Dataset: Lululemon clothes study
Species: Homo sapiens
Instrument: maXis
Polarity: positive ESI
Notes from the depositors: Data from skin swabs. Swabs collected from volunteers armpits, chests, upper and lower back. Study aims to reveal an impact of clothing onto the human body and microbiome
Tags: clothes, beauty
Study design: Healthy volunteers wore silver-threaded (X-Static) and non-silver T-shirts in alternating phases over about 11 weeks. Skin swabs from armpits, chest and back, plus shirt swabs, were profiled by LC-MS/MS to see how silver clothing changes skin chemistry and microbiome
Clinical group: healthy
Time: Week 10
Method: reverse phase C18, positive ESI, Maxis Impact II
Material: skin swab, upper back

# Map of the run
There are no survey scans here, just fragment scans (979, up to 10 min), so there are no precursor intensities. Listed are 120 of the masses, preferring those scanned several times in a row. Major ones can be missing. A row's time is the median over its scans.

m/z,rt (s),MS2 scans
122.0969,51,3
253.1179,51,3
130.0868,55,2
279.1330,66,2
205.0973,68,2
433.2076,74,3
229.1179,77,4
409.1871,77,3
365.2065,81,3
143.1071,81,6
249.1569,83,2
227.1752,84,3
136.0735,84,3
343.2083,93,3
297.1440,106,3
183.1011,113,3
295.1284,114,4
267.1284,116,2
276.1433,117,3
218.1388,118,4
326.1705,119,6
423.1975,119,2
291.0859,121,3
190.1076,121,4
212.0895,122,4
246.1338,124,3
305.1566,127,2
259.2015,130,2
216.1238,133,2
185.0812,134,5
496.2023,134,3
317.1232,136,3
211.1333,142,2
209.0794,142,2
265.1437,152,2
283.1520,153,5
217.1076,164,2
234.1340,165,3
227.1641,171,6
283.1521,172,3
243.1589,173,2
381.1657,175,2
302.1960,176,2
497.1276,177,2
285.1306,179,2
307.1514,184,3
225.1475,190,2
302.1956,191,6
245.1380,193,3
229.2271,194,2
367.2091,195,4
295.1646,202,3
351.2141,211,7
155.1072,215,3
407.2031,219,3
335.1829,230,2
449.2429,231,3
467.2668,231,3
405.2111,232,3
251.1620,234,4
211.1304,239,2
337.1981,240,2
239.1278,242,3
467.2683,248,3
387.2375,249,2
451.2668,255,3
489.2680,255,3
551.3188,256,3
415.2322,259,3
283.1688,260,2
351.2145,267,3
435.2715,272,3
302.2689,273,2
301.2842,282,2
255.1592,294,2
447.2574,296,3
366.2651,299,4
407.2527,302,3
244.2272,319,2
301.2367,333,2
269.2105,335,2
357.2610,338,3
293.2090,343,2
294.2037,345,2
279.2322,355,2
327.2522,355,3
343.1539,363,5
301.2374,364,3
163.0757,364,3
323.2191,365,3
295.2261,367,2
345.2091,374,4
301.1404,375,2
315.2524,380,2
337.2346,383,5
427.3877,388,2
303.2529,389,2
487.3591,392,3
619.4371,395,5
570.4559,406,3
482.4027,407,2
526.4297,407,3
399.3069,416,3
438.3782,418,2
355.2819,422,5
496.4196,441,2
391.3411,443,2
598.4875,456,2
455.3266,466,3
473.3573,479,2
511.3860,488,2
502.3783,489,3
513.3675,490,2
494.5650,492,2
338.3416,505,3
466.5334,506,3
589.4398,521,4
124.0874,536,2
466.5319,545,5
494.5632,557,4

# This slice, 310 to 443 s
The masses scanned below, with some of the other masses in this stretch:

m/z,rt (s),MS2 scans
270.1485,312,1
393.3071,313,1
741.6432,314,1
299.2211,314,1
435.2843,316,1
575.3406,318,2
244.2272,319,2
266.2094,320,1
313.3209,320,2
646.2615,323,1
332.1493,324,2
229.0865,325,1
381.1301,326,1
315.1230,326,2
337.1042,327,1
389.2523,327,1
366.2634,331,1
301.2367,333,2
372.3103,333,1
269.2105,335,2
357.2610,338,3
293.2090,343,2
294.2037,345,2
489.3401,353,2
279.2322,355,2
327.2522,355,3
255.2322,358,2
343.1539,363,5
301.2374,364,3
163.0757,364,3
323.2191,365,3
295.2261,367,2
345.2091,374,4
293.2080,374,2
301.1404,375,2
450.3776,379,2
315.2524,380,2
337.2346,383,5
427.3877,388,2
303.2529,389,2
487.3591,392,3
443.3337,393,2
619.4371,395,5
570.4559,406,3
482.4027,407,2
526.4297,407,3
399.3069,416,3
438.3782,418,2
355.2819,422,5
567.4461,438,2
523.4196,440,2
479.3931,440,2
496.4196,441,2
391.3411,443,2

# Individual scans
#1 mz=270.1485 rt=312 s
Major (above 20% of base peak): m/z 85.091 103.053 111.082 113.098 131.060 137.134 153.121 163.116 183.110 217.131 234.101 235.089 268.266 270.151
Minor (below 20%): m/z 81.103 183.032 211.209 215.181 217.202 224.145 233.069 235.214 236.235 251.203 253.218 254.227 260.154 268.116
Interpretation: Ion formula probably C17H20NO2+. This scan alone may not settle the call. Some main peaks are unassigned, so the spectrum may be mixed.

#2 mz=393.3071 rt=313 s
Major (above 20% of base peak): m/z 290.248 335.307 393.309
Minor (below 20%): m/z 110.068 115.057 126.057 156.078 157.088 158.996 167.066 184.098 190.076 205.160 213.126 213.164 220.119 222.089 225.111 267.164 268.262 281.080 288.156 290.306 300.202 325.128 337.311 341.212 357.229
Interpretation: Ion formula probably C21H42N2NaO3+. This scan alone may not settle the call.

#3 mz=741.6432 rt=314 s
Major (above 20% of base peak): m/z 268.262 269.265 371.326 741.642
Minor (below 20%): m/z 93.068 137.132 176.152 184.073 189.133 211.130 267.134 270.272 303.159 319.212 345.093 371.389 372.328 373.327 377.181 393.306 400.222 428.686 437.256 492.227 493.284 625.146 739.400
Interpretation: Ion formula probably C42H85N4O6+.
Peak assignments: 137.132 C10H17+; 189.133 C7H17N4O2+; 211.130 C7H19N2O5+; 267.134 C13H19N2O4+; 268.262 C17H34NO+; 371.326 C21H43N2O3+; 371.389 C24H51O2+; 741.642 C42H85N4O6+ (precursor)

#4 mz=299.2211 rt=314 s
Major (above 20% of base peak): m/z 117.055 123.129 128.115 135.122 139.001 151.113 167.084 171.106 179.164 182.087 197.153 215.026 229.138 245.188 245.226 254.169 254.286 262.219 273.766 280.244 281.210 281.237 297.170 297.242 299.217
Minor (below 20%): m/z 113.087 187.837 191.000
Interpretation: Losses from the precursor: H2O to 281.210, 3 H2O to 245.188. Fragments with one fitting formula: 151.113 C10H15O+. Formula: undetermined. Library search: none.

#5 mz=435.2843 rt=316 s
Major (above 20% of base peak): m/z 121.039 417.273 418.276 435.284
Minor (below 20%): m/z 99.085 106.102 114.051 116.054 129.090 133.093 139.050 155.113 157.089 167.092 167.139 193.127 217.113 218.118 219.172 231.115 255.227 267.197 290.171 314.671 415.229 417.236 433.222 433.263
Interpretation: Losses from the precursor: H2O to 417.273. Formula: undetermined. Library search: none.

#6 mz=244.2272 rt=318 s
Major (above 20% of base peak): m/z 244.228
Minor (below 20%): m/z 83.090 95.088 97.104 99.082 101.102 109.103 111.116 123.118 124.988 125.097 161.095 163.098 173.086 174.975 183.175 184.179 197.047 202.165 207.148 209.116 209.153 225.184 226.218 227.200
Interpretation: C14H30NO2+; most likely C14H29NO2 as [M+H]+. No structure assigned.

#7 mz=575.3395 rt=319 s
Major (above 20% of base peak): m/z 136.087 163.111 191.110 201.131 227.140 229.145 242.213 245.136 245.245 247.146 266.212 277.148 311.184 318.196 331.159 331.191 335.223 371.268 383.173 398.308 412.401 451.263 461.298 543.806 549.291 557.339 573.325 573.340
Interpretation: Ion formula probably C29H51O11+. This scan alone may not settle the call. Some main peaks are unassigned, so the spectrum may be mixed.

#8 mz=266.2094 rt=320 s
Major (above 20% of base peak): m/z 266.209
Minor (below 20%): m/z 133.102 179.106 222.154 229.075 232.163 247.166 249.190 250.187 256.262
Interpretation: Appears at about the same time as scan 6, and the two masses fit one molecule, C14H29NO2, as [M+H]+ there and [M+Na]+ here. So this ion is probably C14H29NNaO2+.

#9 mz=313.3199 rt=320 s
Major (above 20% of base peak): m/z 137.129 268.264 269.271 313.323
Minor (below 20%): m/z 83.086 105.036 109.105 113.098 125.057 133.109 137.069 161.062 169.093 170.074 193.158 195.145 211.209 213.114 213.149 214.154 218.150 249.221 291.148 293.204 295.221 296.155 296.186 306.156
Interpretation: Ion formula probably C19H41N2O+. This scan alone may not settle the call. Some main peaks are unassigned, so the spectrum may be mixed.

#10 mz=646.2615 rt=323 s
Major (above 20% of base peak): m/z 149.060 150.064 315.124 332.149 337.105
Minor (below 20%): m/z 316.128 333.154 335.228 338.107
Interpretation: [2M+NH4]+ of C18H18O5; best candidate, uncertain: Diethylene glycol dibenzoate, O=C(OCCOCCOC(=O)c1ccccc1)c1ccccc1. Another ion of the same compound would help confirm this.
Peak assignments: 149.060 C9H9O2+; 315.124 C18H19O5+; 332.149 C18H22NO5+

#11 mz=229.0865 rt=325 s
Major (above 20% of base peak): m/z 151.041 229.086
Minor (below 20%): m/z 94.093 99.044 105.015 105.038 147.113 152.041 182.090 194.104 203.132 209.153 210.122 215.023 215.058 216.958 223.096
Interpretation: Tentatively oxybenzone, COc1ccc(C(=O)c2ccccc2)c(O)c1 or a related isomer (C14H12O3, [M+H]+).

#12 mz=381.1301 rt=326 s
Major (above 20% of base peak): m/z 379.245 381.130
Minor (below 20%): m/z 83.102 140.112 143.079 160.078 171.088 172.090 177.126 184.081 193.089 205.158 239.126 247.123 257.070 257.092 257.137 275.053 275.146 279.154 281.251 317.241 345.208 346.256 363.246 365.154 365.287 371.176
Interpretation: Ion formula probably C20H22NaO6+. Another ion of the same compound would help confirm this. Some main peaks are unassigned, so the spectrum may be mixed.

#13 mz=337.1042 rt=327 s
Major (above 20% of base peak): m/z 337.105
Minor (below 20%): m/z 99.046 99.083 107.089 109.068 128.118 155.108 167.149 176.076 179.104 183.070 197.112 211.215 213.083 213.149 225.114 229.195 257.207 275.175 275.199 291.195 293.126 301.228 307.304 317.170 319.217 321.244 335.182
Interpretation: Appears at about the same time as scan 10, and the two masses fit one molecule, C18H18O5, as [2M+NH4]+ there and [M+Na]+ here. That would make the ion C18H18NaO5+.

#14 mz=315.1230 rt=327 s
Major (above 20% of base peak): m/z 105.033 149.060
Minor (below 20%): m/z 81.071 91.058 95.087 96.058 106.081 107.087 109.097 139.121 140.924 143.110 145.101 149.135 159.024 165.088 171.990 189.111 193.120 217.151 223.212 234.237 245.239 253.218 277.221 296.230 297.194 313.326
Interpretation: Comes out with scan 10, and together they fit one molecule, C18H18O5, as [2M+NH4]+ there and [M+H]+ here. [M+H]+ of C18H18O5; best candidate, uncertain: Diethylene glycol dibenzoate, O=C(OCCOCCOC(=O)c1ccccc1)c1ccccc1.
Possible structures for C18H18O5 [M+H]+ (probability): Diethylene glycol dibenzoate, O=C(OCCOCCOC(=O)c1ccccc1)c1ccccc1: 0.54; not listed: 0.46
Peak assignments: 81.071 C6H9+; 95.087 C7H11+; 105.033 C7H5O+; 107.087 C8H11+; 145.101 C11H13+; 149.060 C9H9O2+

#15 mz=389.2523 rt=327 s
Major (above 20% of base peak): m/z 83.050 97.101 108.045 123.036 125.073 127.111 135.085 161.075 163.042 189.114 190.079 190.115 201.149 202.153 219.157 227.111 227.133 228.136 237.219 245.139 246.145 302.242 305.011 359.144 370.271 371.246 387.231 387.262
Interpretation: The ion is C20H37O7+. This scan alone may not settle the call.

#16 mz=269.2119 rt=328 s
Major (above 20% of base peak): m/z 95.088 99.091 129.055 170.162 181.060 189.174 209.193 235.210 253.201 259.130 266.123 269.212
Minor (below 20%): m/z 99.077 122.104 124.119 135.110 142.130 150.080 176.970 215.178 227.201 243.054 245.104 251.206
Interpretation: Possibly a dimer of the ion at 135.110. Losses from the precursor: C2H2O to 227.201, C2H4O2 to 209.193. Formula: undetermined. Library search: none.

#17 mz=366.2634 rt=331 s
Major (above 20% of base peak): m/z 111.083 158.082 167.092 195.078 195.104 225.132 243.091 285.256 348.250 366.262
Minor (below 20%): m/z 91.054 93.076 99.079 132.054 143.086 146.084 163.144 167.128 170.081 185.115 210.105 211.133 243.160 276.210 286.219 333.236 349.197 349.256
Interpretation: Ion formula probably C21H36NO4+. This scan alone may not settle the call.

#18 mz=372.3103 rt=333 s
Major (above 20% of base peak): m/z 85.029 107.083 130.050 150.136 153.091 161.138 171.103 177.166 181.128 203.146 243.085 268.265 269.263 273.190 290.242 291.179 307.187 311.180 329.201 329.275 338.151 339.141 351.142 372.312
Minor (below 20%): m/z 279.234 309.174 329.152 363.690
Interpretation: Ion formula probably C21H42NO4+. This scan alone may not settle the call. Some main peaks are unassigned, so the spectrum may be mixed.

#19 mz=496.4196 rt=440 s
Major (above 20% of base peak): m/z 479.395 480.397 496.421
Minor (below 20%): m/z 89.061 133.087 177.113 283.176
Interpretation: Tentatively 3,6,9,12,15,18-Hexaoxadotriacontan-1-ol, CCCCCCCCCCCCCCOCCOCCOCCOCCOCCOCCO or a related isomer (C26H54O7, [M+NH4]+). Likely class: Organooxygen compounds.
Peak assignments: 283.176 C12H27O7+; 479.395 C26H55O7+ (loss of NH3); 496.421 C26H58NO7+ (precursor)

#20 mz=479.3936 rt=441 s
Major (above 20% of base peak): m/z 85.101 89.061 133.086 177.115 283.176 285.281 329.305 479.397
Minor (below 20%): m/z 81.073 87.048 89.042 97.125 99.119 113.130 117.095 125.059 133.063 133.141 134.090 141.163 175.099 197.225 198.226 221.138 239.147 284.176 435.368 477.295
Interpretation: Appears at about the same time as scan 19, and the two masses fit one molecule, C26H54O7, as [M+NH4]+ there and [M+H]+ here. So this ion is probably C26H55O7+.
Possible structures for C26H54O7 [M+H]+ (probability): 3,6,9,12,15,18-Hexaoxadotriacontan-1-ol, CCCCCCCCCCCCCCOCCOCCOCCOCCOCCOCCO: 0.47; not listed: 0.53
Peak assignments: 85.101 C6H13+; 125.059 C7H9O2+; 141.163 C10H21+; 197.225 C14H29+; 239.147 C10H23O6+; 283.176 C12H27O7+; 285.281 C18H37O2+; 329.305 C20H41O3+; 435.368 C24H51O6+ (loss of C2H4O); 479.397 C26H55O7+ (precursor)

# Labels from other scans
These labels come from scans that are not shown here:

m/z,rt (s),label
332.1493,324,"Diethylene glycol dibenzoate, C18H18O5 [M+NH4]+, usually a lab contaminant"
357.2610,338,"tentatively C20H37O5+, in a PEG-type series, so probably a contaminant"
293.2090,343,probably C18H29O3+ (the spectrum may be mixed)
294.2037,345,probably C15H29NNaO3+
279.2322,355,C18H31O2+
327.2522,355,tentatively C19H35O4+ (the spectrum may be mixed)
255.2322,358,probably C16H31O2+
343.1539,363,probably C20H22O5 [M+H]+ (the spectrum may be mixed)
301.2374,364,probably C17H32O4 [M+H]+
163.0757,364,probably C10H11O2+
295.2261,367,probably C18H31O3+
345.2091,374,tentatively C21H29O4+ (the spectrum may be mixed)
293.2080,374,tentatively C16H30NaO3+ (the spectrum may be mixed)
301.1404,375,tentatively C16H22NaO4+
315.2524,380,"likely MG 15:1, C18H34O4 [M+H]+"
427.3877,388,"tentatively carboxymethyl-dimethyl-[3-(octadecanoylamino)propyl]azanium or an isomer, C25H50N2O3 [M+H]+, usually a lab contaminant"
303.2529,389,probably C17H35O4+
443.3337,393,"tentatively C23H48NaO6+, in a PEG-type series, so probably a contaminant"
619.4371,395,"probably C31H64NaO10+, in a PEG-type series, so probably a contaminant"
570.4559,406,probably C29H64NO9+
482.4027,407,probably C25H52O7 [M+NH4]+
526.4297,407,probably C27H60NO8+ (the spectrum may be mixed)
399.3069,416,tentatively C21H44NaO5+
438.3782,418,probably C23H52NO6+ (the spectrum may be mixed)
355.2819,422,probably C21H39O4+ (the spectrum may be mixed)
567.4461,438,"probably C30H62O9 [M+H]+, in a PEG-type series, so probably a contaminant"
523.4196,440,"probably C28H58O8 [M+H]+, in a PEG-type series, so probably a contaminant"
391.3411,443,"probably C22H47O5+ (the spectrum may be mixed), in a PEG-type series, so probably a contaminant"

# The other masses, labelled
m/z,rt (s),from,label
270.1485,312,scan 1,tentatively C17H20NO2+ (the spectrum may be mixed)
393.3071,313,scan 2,tentatively C21H42N2NaO3+
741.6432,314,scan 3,tentatively C42H85N4O6+
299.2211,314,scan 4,not assigned
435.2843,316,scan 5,not assigned
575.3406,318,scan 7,tentatively C29H51O11+ (the spectrum may be mixed)
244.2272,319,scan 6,probably C14H29NO2 [M+H]+
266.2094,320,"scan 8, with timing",probably [M+Na]+ of the molecule that gives 244.2272 (C14H29NO2)
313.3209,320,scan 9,tentatively C19H41N2O+ (the spectrum may be mixed)
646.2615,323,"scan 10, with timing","probably [2M+NH4]+ of the molecule that gives 332.1493 (Diethylene glycol dibenzoate), usually a lab contaminant"
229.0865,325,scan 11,"tentatively oxybenzone or an isomer, C14H12O3 [M+H]+"
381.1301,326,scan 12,tentatively C20H22NaO6+ (the spectrum may be mixed)
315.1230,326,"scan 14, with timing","probably [M+H]+ of the molecule that gives 332.1493 (Diethylene glycol dibenzoate), usually a lab contaminant"
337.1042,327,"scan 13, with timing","probably [M+Na]+ of the molecule that gives 332.1493 (Diethylene glycol dibenzoate), usually a lab contaminant"
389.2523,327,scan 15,probably C20H37O7+
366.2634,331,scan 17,tentatively C21H36NO4+
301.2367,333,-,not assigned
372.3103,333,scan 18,tentatively C21H42NO4+ (the spectrum may be mixed)
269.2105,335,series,"probably an ethoxylated polymer, in a series with steps of C2H4O"
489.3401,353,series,"probably an ethoxylated polymer, in a series with steps of C2H4O"
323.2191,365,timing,probably [M+Na]+ of the molecule that gives 301.2374 (C17H32O4)
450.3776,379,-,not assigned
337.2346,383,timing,probably [M+Na]+ of the molecule that gives 315.2524 (likely MG 15:1)
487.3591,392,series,"probably an ethoxylated polymer, in a series with steps of C2H4O"
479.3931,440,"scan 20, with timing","probably [M+H]+ of the molecule that gives 496.4196 (tentatively 3,6,9,12,15,18-Hexaoxadotriacontan-1-ol or an isomer), usually a lab contaminant"
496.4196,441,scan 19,"tentatively 3,6,9,12,15,18-Hexaoxadotriacontan-1-ol or an isomer, C26H54O7 [M+NH4]+, usually a lab contaminant"

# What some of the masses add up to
- At 319 s, 2 masses probably come from one molecule, C14H29NO2: 244.2272 [M+H]+ and 266.2094 [M+Na]+.
- At 324 s, 4 masses probably come from one molecule, Diethylene glycol dibenzoate (C18H18O5), usually a lab contaminant: 332.1493 [M+NH4]+, 315.1230 [M+H]+, 337.1042 [M+Na]+ and 646.2615 [2M+NH4]+.
- At 364 s, 2 masses probably come from one molecule, C17H32O4: 301.2374 [M+H]+ and 323.2191 [M+Na]+.
- At 380 s, 2 masses probably come from one molecule, likely MG 15:1 (C18H34O4): 315.2524 [M+H]+ and 337.2346 [M+Na]+.
- At 441 s, 2 masses probably come from one molecule, tentatively 3,6,9,12,15,18-Hexaoxadotriacontan-1-ol or an isomer (C26H54O7), usually a lab contaminant: 496.4196 [M+NH4]+ and 479.3931 [M+H]+.